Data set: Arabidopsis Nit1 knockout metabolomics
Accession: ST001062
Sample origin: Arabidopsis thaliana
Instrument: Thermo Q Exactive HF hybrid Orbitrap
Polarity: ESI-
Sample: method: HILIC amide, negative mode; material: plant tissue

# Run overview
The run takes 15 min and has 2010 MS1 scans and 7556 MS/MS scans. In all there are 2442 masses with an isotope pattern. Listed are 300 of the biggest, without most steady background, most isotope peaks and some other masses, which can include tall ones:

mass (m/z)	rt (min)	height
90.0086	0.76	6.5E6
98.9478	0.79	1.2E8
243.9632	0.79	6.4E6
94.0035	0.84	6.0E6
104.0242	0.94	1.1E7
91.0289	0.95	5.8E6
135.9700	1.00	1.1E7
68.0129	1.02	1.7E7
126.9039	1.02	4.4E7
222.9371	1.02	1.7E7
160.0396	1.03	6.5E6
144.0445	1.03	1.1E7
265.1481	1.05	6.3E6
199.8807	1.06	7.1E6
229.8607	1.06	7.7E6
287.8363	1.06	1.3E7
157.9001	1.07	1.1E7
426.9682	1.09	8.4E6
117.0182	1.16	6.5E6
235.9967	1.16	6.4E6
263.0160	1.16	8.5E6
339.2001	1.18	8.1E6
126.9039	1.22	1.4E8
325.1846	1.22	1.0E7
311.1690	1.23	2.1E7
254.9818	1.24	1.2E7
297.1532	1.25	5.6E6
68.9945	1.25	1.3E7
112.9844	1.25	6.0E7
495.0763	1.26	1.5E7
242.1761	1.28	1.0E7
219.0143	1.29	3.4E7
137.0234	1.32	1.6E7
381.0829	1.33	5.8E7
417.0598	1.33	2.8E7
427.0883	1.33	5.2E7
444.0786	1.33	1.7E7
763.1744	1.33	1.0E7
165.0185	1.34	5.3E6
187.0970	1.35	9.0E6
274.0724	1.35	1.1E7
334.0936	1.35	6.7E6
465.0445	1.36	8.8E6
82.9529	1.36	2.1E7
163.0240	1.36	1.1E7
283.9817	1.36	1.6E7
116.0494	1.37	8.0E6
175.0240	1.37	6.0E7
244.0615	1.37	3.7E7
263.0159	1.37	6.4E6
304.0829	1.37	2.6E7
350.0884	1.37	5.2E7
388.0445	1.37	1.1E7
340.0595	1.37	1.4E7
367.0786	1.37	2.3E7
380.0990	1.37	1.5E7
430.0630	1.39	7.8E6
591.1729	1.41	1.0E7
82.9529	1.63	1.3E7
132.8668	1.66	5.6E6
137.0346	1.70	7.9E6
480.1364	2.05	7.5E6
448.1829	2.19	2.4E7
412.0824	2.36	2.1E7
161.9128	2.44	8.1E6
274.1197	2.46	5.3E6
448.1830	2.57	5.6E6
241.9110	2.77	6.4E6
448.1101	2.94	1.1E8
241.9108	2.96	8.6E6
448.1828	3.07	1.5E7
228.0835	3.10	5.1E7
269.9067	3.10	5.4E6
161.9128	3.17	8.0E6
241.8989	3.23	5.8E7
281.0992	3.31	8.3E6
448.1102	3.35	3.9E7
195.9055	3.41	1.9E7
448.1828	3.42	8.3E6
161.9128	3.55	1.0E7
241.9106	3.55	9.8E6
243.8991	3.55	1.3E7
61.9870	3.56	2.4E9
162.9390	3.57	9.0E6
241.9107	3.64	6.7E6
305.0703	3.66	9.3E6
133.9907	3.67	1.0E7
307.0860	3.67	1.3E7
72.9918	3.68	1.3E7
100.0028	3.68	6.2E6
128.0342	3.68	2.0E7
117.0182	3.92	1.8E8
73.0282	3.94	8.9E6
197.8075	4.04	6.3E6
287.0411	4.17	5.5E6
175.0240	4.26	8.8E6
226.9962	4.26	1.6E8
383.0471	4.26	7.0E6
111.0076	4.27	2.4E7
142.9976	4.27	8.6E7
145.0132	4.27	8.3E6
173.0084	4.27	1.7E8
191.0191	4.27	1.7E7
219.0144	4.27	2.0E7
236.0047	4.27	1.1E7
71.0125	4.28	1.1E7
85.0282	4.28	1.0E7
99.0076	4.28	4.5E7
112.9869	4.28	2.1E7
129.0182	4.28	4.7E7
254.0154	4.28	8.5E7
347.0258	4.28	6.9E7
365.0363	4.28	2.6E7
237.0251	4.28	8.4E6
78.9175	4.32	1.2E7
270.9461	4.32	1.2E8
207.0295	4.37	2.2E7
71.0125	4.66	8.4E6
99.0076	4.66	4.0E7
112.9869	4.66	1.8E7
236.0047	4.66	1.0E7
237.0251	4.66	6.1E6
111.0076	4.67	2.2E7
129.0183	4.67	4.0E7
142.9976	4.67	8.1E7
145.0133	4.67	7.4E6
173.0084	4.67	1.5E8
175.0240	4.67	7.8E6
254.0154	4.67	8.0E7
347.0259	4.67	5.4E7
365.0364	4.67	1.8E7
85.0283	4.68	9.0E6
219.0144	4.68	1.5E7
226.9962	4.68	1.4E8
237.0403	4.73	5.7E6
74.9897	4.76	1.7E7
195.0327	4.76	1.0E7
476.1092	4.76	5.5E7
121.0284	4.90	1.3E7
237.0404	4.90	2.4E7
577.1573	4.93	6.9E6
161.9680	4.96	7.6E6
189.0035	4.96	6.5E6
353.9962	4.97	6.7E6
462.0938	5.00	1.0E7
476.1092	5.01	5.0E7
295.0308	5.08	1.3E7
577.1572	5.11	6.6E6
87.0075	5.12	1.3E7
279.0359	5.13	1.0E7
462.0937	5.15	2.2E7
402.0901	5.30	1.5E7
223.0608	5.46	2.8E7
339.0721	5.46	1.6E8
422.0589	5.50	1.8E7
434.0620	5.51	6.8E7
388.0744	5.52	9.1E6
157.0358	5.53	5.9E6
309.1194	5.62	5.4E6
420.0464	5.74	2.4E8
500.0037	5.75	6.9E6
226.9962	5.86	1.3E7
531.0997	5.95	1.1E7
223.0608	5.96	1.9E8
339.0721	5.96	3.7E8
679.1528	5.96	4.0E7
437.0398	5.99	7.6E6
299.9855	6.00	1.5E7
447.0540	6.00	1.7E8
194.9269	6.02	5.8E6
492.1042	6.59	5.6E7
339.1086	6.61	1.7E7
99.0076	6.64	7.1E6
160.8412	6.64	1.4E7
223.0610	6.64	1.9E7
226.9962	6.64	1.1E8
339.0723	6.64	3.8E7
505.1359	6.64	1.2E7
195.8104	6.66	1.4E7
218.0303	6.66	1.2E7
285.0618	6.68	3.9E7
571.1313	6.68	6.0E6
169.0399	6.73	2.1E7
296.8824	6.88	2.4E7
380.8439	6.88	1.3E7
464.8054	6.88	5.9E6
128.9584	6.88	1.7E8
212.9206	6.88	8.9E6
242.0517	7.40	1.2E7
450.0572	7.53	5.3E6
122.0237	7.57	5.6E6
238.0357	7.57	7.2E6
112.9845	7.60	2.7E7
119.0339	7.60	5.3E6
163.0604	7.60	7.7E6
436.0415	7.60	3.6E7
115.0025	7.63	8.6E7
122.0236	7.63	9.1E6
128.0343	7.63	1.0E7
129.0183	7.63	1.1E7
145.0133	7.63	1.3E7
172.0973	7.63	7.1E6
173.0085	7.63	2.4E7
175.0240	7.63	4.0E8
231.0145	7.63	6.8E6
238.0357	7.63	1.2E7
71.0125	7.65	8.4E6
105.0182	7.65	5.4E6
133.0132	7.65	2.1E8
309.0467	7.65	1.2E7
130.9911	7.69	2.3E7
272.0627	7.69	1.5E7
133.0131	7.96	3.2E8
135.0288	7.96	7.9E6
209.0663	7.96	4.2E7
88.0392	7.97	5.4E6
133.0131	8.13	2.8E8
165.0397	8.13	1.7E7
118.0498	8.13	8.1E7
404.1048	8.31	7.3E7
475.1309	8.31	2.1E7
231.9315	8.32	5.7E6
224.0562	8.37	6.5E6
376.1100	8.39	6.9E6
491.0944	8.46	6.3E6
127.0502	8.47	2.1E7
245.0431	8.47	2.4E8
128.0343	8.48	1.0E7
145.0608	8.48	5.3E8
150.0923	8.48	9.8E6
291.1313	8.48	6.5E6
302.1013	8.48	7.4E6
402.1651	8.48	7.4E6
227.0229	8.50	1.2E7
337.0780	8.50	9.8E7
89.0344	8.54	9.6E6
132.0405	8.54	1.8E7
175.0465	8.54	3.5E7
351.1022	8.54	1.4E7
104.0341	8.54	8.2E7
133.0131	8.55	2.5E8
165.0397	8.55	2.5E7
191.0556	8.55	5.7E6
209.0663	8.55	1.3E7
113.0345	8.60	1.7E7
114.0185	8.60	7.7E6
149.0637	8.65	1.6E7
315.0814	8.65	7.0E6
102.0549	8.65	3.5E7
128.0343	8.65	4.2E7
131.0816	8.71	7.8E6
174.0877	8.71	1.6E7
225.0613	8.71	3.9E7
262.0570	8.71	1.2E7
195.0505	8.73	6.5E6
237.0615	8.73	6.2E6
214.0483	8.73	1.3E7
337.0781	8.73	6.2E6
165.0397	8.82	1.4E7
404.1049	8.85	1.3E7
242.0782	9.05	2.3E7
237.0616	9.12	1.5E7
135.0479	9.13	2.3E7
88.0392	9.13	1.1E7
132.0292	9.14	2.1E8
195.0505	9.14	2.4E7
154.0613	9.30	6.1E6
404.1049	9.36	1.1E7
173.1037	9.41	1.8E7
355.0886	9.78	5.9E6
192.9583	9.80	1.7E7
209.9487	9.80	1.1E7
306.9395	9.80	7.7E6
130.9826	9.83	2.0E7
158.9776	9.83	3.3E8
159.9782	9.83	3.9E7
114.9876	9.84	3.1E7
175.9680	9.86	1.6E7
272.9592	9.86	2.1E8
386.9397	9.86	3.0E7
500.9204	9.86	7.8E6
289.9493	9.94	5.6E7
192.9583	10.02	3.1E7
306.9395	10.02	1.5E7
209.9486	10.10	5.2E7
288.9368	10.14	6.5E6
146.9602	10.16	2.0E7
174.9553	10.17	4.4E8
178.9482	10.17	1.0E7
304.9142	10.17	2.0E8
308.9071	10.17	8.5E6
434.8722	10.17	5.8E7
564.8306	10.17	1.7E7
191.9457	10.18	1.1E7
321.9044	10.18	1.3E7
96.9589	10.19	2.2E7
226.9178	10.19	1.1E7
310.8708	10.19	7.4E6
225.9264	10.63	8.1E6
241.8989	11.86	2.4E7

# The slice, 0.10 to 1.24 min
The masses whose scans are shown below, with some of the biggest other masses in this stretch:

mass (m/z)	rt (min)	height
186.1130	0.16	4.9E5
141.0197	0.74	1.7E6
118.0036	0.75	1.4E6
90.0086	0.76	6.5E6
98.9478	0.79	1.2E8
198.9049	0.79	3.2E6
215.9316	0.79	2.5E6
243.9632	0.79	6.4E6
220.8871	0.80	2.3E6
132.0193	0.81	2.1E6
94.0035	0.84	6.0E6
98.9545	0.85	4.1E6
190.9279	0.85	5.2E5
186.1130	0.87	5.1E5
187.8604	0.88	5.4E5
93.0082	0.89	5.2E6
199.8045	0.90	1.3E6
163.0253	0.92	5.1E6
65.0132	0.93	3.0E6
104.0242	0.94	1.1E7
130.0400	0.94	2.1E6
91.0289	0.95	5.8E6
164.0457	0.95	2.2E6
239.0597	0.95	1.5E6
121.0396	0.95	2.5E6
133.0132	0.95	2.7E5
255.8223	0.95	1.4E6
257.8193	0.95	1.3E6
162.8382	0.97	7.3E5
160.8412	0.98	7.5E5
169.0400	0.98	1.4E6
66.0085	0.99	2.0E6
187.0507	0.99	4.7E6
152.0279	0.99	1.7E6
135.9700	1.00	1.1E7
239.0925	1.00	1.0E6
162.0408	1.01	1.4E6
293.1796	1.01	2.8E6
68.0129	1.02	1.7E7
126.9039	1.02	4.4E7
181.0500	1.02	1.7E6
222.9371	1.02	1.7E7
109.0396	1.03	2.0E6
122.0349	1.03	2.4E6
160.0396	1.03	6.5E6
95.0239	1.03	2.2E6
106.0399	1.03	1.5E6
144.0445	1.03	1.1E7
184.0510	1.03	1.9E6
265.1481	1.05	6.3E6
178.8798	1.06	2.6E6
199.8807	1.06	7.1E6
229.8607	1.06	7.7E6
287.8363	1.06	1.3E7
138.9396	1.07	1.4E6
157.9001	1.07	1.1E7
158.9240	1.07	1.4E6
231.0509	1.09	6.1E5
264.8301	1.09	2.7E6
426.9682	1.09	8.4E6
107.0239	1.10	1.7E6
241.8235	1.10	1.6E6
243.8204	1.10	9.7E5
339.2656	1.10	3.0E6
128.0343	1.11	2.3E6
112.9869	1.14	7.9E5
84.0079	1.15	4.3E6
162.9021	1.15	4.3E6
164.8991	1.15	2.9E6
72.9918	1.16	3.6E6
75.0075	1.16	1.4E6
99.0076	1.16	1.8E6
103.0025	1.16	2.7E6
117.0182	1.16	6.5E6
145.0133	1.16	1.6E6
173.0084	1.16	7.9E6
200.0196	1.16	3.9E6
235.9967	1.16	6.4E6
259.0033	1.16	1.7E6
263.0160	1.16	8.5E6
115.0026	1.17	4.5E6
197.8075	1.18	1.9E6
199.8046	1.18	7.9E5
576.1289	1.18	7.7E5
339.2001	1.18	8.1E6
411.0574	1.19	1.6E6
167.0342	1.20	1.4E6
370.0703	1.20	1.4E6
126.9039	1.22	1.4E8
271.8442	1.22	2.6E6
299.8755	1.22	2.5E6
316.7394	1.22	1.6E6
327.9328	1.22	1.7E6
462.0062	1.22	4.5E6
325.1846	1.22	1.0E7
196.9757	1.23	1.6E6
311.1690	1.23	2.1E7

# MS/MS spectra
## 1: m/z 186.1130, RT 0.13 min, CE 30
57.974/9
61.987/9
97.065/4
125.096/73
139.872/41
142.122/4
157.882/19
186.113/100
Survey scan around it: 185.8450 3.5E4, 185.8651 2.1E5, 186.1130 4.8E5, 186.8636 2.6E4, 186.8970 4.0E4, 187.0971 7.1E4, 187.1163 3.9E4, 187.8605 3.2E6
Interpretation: Ion formula C9H16NO3-; adduct and structure open.
Fragment ions: m/z 186.113 C9H16NO3- precursor | m/z 142.122 C8H16NO- loss of CO2 | m/z 125.096 C8H13O- loss of CH3NO2 | m/z 97.065 C6H9O- loss of C3H7NO2

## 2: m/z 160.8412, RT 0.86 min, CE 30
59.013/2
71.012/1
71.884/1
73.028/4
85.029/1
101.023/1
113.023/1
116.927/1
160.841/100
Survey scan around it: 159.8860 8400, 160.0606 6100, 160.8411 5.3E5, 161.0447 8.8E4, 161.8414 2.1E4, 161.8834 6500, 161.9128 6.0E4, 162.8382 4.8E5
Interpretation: Likely inorganic or metal-containing ion. A better scan would help confirm this.

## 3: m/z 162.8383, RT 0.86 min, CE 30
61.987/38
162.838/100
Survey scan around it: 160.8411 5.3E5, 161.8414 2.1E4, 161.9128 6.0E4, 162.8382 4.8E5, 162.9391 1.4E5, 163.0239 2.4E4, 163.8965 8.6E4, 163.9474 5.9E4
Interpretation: Likely inorganic or metal-containing ion. A better scan would help confirm this.

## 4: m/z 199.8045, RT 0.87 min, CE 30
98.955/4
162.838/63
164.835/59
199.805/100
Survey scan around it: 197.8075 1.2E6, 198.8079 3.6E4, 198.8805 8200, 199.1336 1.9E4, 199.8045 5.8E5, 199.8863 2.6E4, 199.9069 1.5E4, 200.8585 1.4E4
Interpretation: Likely inorganic or metal-containing ion. A better scan would help confirm this.

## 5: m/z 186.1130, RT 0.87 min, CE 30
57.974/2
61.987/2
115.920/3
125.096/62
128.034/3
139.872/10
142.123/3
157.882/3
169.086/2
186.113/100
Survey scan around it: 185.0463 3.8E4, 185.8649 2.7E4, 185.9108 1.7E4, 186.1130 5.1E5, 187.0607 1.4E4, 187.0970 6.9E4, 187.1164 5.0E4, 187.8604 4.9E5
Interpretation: Tentatively 9-amino-9-oxononanoic acid, NC(=O)CCCCCCCC(=O)O (C9H17NO3, [M-H]-).
Fragment ions: m/z 186.113 C9H16NO3- precursor | m/z 142.123 C8H16NO- loss of CO2 | m/z 128.034 C5H6NO3- loss of C4H10 | m/z 125.096 C8H13O- loss of CH3NO2
Chance of each structure for C9H17NO3 [M-H]-: 9-amino-9-oxononanoic acid, NC(=O)CCCCCCCC(=O)O (0.59) | 3-(2-amino-2-oxoethyl)-5-methylhexanoic acid, CC(C)CC(CC(N)=O)CC(=O)O (0.04) | something else (0.37)

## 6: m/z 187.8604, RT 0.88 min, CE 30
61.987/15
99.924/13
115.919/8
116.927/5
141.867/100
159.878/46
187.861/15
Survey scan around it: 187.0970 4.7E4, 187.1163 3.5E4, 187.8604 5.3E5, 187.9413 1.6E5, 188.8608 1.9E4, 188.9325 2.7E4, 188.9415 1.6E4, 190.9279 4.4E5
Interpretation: Likely inorganic or metal-containing ion.

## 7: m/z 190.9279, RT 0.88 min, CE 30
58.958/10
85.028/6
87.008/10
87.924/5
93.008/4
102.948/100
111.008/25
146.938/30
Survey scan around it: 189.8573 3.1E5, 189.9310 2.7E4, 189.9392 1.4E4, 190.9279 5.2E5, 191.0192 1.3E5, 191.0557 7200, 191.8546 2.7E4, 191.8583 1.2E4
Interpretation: Likely inorganic or metal-containing ion.

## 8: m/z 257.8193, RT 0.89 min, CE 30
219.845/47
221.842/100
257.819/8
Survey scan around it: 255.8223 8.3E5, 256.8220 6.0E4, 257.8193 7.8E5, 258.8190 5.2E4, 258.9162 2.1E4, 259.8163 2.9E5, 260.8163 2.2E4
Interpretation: Likely inorganic or metal-containing ion. A better scan would help confirm this.

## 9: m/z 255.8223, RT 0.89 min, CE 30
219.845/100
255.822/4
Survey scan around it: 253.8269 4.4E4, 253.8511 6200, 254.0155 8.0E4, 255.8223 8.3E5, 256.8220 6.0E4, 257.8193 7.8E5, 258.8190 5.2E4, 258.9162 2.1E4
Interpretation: Likely inorganic or metal-containing ion. A better scan would help confirm this.

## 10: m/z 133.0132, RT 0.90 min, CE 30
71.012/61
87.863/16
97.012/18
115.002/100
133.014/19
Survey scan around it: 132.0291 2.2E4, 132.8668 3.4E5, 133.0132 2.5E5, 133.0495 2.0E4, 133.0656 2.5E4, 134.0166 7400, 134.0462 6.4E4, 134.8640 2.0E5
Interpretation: Ion formula C4H5O5-; adduct and structure open.
Fragment ions: m/z 133.014 C4H5O5- precursor | m/z 115.002 C4H3O4- loss of H2O | m/z 71.012 C3H3O2- loss of CH2O3

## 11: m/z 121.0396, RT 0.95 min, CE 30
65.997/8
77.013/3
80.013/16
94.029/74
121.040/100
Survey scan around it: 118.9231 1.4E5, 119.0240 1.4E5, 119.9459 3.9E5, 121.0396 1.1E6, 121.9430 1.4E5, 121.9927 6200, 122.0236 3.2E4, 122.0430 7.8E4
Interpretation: Likely formula C6H6N2O ([M-H]-, ion C6H5N2O-).
Fragment ions: m/z 121.040 C6H5N2O- precursor | m/z 94.029 C5H4NO- loss of HCN | m/z 80.013 C4H2NO- loss of C2H3N | m/z 77.013 C4HN2- loss of C2H4O | m/z 65.997 C3NO- loss of C3H5N

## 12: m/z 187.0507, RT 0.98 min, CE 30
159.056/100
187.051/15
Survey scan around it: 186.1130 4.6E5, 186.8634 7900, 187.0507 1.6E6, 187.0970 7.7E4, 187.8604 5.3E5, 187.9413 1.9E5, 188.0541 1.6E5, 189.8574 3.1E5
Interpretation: Tentative composition C10H7N2O2-.
Fragment ions: m/z 187.051 C10H7N2O2- precursor | m/z 159.056 C9H7N2O- loss of CO

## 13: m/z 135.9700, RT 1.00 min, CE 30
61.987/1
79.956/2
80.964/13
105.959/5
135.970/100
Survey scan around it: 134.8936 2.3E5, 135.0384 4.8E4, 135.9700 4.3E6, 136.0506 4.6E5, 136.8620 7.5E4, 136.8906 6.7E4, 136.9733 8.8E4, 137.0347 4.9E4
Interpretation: Likely formula C2H3NO4S ([M-H]-, ion C2H2NO4S-).
Fragment ions: m/z 135.970 C2H2NO4S- precursor | m/z 105.959 CNO3S- loss of CH2O | m/z 80.964 HO3S- loss of C2HNO
Chance of each structure for C2H3NO4S [M-H]-: isocyanatomethanesulfonic acid, O=C=NCS(=O)(=O)O (0.19) | O=C1COS(=O)(=O)N1 (in silico) (0.05) | something else (0.76)

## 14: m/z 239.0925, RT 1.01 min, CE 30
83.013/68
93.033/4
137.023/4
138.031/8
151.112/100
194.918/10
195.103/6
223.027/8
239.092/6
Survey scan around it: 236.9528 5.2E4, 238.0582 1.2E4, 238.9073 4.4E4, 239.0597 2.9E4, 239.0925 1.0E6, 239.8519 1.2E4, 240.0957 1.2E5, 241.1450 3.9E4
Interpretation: Likely formula C12H16O5 ([M-H]-, ion C12H15O5-).
Fragment ions: m/z 239.092 C12H15O5- precursor | m/z 195.103 C11H15O3- loss of CO2 | m/z 151.112 C10H15O- loss of C2O4 | m/z 83.013 C4H3O2- loss of C8H12O3

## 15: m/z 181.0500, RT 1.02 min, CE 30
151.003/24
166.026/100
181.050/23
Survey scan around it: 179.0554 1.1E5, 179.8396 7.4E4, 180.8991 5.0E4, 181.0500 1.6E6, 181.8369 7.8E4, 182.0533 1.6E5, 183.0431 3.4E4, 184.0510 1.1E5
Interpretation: C9H10O4, seen as [M-H]-; assigned to Syringaldehyde, COc1cc(C=O)cc(OC)c1O. Class: Phenols.
Chance of each structure for C9H10O4 [M-H]-: Syringaldehyde, COc1cc(C=O)cc(OC)c1O (0.91) | 3,4-Dimethoxy-5-hydroxybenzaldehyde, COc1cc(C=O)cc(O)c1OC (0.03) | something else (0.06)

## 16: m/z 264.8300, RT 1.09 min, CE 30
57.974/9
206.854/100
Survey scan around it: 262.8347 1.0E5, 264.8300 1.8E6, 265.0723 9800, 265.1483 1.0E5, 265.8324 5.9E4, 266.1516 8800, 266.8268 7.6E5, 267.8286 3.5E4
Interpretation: Likely inorganic or metal-containing ion. A better scan would help confirm this.

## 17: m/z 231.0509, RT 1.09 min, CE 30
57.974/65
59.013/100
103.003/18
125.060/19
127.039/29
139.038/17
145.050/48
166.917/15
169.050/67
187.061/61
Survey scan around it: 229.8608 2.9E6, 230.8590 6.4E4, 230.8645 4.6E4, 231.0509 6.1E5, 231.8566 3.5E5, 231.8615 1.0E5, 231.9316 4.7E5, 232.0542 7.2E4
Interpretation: Likely formula C9H12O7 ([M-H]-, ion C9H11O7-).
Fragment ions: m/z 187.061 C8H11O5- loss of CO2 | m/z 169.050 C8H9O4- loss of CH2O3 | m/z 145.050 C6H9O4- loss of C3H2O3 | m/z 139.038 C7H7O3- loss of C2H4O4 | m/z 127.039 C6H7O3- loss of C3H4O4 | m/z 125.060 C7H9O2- loss of C2H2O5 | m/z 103.003 C3H3O4- loss of C6H8O3 | m/z 59.013 C2H3O2- loss of C7H8O5
Chance of each structure for C9H12O7 [M-H]-: 3-hydroxy-5-oxooxocane-2,3-dicarboxylic acid, O=C1CCCOC(C(=O)O)C(O)(C(=O)O)C1 (0.06) | O=C(O)CCCCC(=O)OC(=O)CC(=O)O (in silico) (0.04) | something else (0.90)

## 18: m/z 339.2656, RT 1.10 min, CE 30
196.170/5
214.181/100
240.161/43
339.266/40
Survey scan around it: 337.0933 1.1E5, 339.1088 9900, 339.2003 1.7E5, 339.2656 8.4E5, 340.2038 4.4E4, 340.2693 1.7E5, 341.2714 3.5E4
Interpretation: Likely CUDA (internal standard), O=C(O)CCCCCCCCCCCNC(=O)NC1CCCCC1 or a close isomer (C19H36N2O3, [M-H]-).
Fragment ions: m/z 339.266 C19H35N2O3- precursor | m/z 214.181 C12H24NO2- loss of C7H11NO | m/z 196.170 C12H22NO- loss of C7H13NO2

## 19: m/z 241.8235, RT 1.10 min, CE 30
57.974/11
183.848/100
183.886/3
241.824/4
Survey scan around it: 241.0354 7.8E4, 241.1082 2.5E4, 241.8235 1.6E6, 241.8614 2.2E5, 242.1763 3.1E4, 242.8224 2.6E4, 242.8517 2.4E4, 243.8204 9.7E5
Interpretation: Likely inorganic or metal-containing ion. A better scan would help confirm this.

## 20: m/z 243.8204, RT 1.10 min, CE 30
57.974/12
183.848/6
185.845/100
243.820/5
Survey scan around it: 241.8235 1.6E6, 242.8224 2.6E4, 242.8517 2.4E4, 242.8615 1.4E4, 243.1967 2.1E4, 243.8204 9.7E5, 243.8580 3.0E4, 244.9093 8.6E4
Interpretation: Likely inorganic or metal-containing ion.

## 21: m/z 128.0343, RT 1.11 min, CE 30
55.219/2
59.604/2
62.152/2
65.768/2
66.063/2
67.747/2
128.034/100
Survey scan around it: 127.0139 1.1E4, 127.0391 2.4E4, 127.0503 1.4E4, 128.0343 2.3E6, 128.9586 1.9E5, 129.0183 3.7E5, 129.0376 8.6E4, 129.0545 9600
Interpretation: Ion formula C5H6NO3-; adduct and structure open. A better scan would help confirm this.

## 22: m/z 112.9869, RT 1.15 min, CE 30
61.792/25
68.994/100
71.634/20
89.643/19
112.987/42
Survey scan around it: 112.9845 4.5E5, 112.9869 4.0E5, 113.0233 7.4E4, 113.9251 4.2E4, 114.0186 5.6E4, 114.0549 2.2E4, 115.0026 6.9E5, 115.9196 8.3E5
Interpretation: Tentative composition C4HO4-. A better scan would help confirm this. The spectrum may be mixed.

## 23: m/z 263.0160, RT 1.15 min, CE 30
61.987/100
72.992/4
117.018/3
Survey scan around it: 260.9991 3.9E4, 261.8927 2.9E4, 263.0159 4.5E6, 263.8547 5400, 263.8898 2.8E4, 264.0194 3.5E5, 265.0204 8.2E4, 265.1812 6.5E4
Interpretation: Likely inorganic or metal-containing ion. A better scan would help confirm this.

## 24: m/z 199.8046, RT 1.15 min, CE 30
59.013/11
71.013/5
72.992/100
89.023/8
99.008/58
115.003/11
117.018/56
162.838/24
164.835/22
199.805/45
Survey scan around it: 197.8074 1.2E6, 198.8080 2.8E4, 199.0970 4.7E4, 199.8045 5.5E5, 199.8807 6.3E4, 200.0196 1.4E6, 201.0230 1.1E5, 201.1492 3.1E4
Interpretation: Likely inorganic or metal-containing ion. A better scan would help confirm this. The spectrum may be mixed.

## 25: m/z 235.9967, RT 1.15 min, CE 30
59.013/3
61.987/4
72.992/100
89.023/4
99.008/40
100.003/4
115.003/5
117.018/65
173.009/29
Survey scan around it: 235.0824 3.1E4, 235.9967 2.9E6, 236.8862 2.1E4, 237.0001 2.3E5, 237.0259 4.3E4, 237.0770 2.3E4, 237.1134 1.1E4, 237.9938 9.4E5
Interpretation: Tentative composition C7H7ClNO6-.
Fragment ions: m/z 173.009 C6H5O6- loss of CH2ClN | m/z 117.018 C4H5O4- loss of C3H2ClNO2 | m/z 115.003 C4H3O4- loss of C3H4ClNO2 | m/z 99.008 C4H3O3- loss of C3H4ClNO3 | m/z 89.023 C3H5O3- loss of C4H2ClNO3 | m/z 72.992 C2HO3- loss of C5H6ClNO3

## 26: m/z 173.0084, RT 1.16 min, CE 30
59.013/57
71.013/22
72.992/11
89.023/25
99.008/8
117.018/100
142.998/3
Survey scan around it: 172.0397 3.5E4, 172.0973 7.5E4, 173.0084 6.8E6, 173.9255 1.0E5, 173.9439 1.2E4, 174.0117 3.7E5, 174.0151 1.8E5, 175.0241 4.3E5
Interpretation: Tentative composition C6H5O6-. Another ion of the same compound would help confirm this.
Fragment ions: m/z 117.018 C4H5O4- loss of C2O2 | m/z 99.008 C4H3O3- loss of C2H2O3 | m/z 89.023 C3H5O3- loss of C3O3 | m/z 72.992 C2HO3- loss of C4H4O3 | m/z 71.013 C3H3O2- loss of C3H2O4 | m/z 59.013 C2H3O2- loss of C4H2O4

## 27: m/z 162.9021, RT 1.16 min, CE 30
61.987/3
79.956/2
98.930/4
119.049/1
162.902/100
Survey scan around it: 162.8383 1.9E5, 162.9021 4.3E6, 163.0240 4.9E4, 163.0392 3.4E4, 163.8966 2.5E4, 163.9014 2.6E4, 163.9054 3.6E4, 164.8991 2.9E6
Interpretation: Likely inorganic or metal-containing ion.

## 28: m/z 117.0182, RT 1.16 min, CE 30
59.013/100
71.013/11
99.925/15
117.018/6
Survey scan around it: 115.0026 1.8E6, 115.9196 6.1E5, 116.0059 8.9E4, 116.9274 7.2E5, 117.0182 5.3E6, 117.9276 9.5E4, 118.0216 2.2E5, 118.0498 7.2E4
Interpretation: Elutes with scan 25, whose fragments include this mass, so it may be a piece broken off in the ion source. Without that clue: Ion formula C4H5O4-; adduct and structure open.
Fragment ions: m/z 117.018 C4H5O4- precursor | m/z 71.013 C3H3O2- loss of CH2O2 | m/z 59.013 C2H3O2- loss of C2H2O2

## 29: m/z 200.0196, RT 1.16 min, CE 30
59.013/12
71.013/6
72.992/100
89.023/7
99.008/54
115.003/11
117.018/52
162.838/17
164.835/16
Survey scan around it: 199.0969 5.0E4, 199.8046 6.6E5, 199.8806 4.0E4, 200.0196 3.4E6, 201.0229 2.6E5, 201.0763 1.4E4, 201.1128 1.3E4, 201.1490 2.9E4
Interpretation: Elutes with scan 25, and the two masses fit one molecule, C7H7NO6, as [M+Cl]- there and [M-H]- here. So this ion is probably C7H6NO6-.
Fragment ions: m/z 117.018 C4H5O4- loss of C3HNO2 | m/z 115.003 C4H3O4- loss of C3H3NO2 | m/z 99.008 C4H3O3- loss of C3H3NO3 | m/z 72.992 C2HO3- loss of C5H5NO3 | m/z 71.013 C3H3O2- loss of C4H3NO4 | m/z 59.013 C2H3O2- loss of C5H3NO4

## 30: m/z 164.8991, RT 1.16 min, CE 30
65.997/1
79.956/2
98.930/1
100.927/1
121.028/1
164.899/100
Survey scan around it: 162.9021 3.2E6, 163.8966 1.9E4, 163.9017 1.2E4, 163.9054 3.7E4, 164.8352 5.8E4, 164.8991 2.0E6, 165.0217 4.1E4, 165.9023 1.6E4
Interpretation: Likely inorganic or metal-containing ion.

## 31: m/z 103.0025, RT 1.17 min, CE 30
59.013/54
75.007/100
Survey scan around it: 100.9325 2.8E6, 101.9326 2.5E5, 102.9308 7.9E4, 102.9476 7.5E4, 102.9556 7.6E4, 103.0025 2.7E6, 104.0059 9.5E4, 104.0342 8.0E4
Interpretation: Likely formula C3H4O4 ([M-H]-, ion C3H3O4-).
Fragment ions: m/z 75.007 C2H3O3- loss of CO | m/z 59.013 C2H3O2- loss of CO2
Chance of each structure for C3H4O4 [M-H]-: Hydroxypyruvate, O=C(O)C(=O)CO (0.15) | 2-hydroperoxyprop-2-enoic acid, C=C(OO)C(=O)O (0.04) | 2-methoxy-2-oxoacetic acid, COC(=O)C(=O)O (0.04) | 2-oxopropaneperoxoic acid, CC(=O)C(=O)OO (0.04) | something else (0.73)

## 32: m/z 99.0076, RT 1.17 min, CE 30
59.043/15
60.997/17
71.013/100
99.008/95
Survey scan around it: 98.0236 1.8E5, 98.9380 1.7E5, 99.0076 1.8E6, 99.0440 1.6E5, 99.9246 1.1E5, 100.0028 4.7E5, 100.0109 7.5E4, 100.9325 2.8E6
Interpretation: Ion formula C4H3O3-; adduct and structure open. A better scan would help confirm this.
Fragment ions: m/z 99.008 C4H3O3- precursor | m/z 71.013 C3H3O2- loss of CO

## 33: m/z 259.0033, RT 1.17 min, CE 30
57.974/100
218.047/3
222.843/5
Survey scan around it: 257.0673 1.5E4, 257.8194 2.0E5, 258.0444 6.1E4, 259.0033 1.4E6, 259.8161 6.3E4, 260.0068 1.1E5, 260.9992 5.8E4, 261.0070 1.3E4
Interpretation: Likely inorganic or metal-containing ion.

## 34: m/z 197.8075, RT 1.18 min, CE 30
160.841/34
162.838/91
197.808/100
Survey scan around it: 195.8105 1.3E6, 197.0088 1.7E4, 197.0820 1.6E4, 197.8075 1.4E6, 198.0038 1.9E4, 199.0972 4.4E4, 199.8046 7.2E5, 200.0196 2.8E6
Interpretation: Likely inorganic or metal-containing ion. A better scan would help confirm this.

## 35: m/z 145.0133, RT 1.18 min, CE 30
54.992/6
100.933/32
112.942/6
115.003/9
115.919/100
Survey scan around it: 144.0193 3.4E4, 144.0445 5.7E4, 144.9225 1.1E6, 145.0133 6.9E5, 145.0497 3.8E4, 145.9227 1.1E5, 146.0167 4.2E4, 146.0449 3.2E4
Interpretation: Tentative composition C5H5O5-. A better scan would help confirm this. Some main peaks are unassigned, so the spectrum may be mixed. The spectrum may be mixed.

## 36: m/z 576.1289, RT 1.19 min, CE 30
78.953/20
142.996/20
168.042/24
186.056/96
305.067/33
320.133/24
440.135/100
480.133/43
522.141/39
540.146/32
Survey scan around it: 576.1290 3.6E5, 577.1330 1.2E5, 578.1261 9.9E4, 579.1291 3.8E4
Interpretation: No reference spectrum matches. No confident formula. Neutral losses: HCl to 540.146.

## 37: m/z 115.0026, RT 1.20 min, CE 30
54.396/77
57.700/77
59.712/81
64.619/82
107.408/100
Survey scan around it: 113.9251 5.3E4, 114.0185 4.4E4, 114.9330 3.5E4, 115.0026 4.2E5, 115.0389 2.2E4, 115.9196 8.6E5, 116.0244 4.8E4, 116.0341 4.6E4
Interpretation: Ion formula C4H3O4-; adduct and structure open. A better scan would help confirm this.

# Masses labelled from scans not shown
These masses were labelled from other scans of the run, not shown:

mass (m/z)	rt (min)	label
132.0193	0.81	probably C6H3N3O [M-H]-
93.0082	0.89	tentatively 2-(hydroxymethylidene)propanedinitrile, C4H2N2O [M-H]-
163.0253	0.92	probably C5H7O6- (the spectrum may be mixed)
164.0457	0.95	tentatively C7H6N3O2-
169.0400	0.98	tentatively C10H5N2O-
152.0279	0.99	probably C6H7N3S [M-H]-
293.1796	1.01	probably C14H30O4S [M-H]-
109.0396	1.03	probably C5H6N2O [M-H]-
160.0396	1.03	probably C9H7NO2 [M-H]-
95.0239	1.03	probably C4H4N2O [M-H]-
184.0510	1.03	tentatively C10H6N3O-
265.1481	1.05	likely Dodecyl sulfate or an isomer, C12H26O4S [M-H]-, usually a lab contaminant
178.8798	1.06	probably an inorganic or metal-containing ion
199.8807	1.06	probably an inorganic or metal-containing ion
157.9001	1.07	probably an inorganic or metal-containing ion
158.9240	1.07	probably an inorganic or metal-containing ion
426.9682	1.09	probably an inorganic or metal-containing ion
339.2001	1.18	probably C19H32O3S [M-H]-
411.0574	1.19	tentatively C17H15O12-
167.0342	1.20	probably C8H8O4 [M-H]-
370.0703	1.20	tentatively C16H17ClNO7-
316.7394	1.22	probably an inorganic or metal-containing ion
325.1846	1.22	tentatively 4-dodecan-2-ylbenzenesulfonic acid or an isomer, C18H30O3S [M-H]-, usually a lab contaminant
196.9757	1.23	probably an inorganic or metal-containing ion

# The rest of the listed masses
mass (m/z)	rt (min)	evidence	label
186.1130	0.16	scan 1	C9H16NO3-
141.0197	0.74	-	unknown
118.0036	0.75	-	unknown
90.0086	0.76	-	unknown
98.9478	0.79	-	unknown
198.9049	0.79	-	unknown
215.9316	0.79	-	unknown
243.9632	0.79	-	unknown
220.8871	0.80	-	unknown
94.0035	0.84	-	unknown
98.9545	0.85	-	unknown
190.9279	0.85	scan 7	probably an inorganic or metal-containing ion
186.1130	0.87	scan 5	tentatively 9-amino-9-oxononanoic acid, C9H17NO3 [M-H]-
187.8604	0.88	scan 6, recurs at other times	probably an inorganic or metal-containing ion (perhaps background, or a peak's tail)
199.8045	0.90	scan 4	probably an inorganic or metal-containing ion
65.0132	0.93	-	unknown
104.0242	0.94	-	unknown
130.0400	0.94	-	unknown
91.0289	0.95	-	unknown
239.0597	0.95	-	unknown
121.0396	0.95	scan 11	probably C6H6N2O [M-H]-
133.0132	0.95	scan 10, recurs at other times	C4H5O5- (perhaps background, or a peak's tail)
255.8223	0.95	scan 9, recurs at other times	probably an inorganic or metal-containing ion (perhaps background, or a peak's tail)
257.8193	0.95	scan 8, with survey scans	probably an isotope peak of 255.8223
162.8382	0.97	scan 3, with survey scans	probably an isotope peak of 160.8412
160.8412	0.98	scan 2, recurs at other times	probably an inorganic or metal-containing ion (perhaps background, or a peak's tail)
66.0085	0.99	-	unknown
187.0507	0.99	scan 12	tentatively C10H7N2O2-
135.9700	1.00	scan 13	probably C2H3NO4S [M-H]-
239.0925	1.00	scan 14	probably C12H16O5 [M-H]-
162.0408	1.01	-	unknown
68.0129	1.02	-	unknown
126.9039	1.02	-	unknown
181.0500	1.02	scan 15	Syringaldehyde, C9H10O4 [M-H]-
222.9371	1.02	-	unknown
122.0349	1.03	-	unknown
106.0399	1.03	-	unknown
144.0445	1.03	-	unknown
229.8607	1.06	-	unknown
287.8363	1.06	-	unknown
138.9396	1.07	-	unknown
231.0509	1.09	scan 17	probably C9H12O7 [M-H]-
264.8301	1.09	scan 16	probably an inorganic or metal-containing ion
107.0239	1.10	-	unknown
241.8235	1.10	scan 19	probably an inorganic or metal-containing ion
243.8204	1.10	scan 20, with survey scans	probably an isotope peak of 241.8235
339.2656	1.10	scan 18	likely CUDA (internal standard) or an isomer, C19H36N2O3 [M-H]-, often an added standard
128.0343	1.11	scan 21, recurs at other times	probably C5H6NO3- (perhaps background, or a peak's tail)
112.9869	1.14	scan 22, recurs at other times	tentatively C4HO4- (the spectrum may be mixed) (perhaps background, or a peak's tail)
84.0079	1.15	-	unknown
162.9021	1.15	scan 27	probably an inorganic or metal-containing ion
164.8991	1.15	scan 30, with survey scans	probably an isotope peak of 162.9021
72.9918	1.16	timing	probably an in-source fragment of the molecule that gives 200.0196 (C7H7NO6)
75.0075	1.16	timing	probably an in-source fragment of the molecule that gives 103.0025 (C3H4O4)
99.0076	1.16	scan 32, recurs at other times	probably C4H3O3- (perhaps background, or a peak's tail)
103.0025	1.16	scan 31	probably C3H4O4 [M-H]-
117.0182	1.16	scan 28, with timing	C4H5O4-, probably an in-source fragment of the molecule that gives 200.0196 (C7H7NO6)
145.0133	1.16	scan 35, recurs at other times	tentatively C5H5O5- (the spectrum may be mixed) (perhaps background, or a peak's tail)
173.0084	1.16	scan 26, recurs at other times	tentatively C6H5O6- (perhaps background, or a peak's tail)
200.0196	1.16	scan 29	probably C7H7NO6 [M-H]-
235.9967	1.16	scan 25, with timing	probably [M+Cl]- of the molecule that gives 200.0196 (C7H7NO6)
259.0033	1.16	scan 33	probably an inorganic or metal-containing ion
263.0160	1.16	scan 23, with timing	probably [M+NO3]- of the molecule that gives 200.0196 (C7H7NO6)
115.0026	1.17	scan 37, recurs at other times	probably C4H3O4- (perhaps background, or a peak's tail)
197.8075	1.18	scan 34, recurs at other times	probably an inorganic or metal-containing ion (perhaps background, or a peak's tail)
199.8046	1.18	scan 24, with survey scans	probably an isotope peak of 197.8075
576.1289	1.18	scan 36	unknown
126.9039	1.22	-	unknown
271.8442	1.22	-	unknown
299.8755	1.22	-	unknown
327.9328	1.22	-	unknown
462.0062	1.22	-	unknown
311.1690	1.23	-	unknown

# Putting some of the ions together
- At 1.16 min, 5 masses probably come from one molecule, C7H7NO6: 200.0196 [M-H]-, 235.9967 [M+Cl]-, 263.0160 [M+NO3]-, 72.9918 fragment and 117.0182 fragment.
- At 1.16 min, 2 masses probably come from one molecule, C3H4O4: 103.0025 [M-H]- and 75.0075 fragment.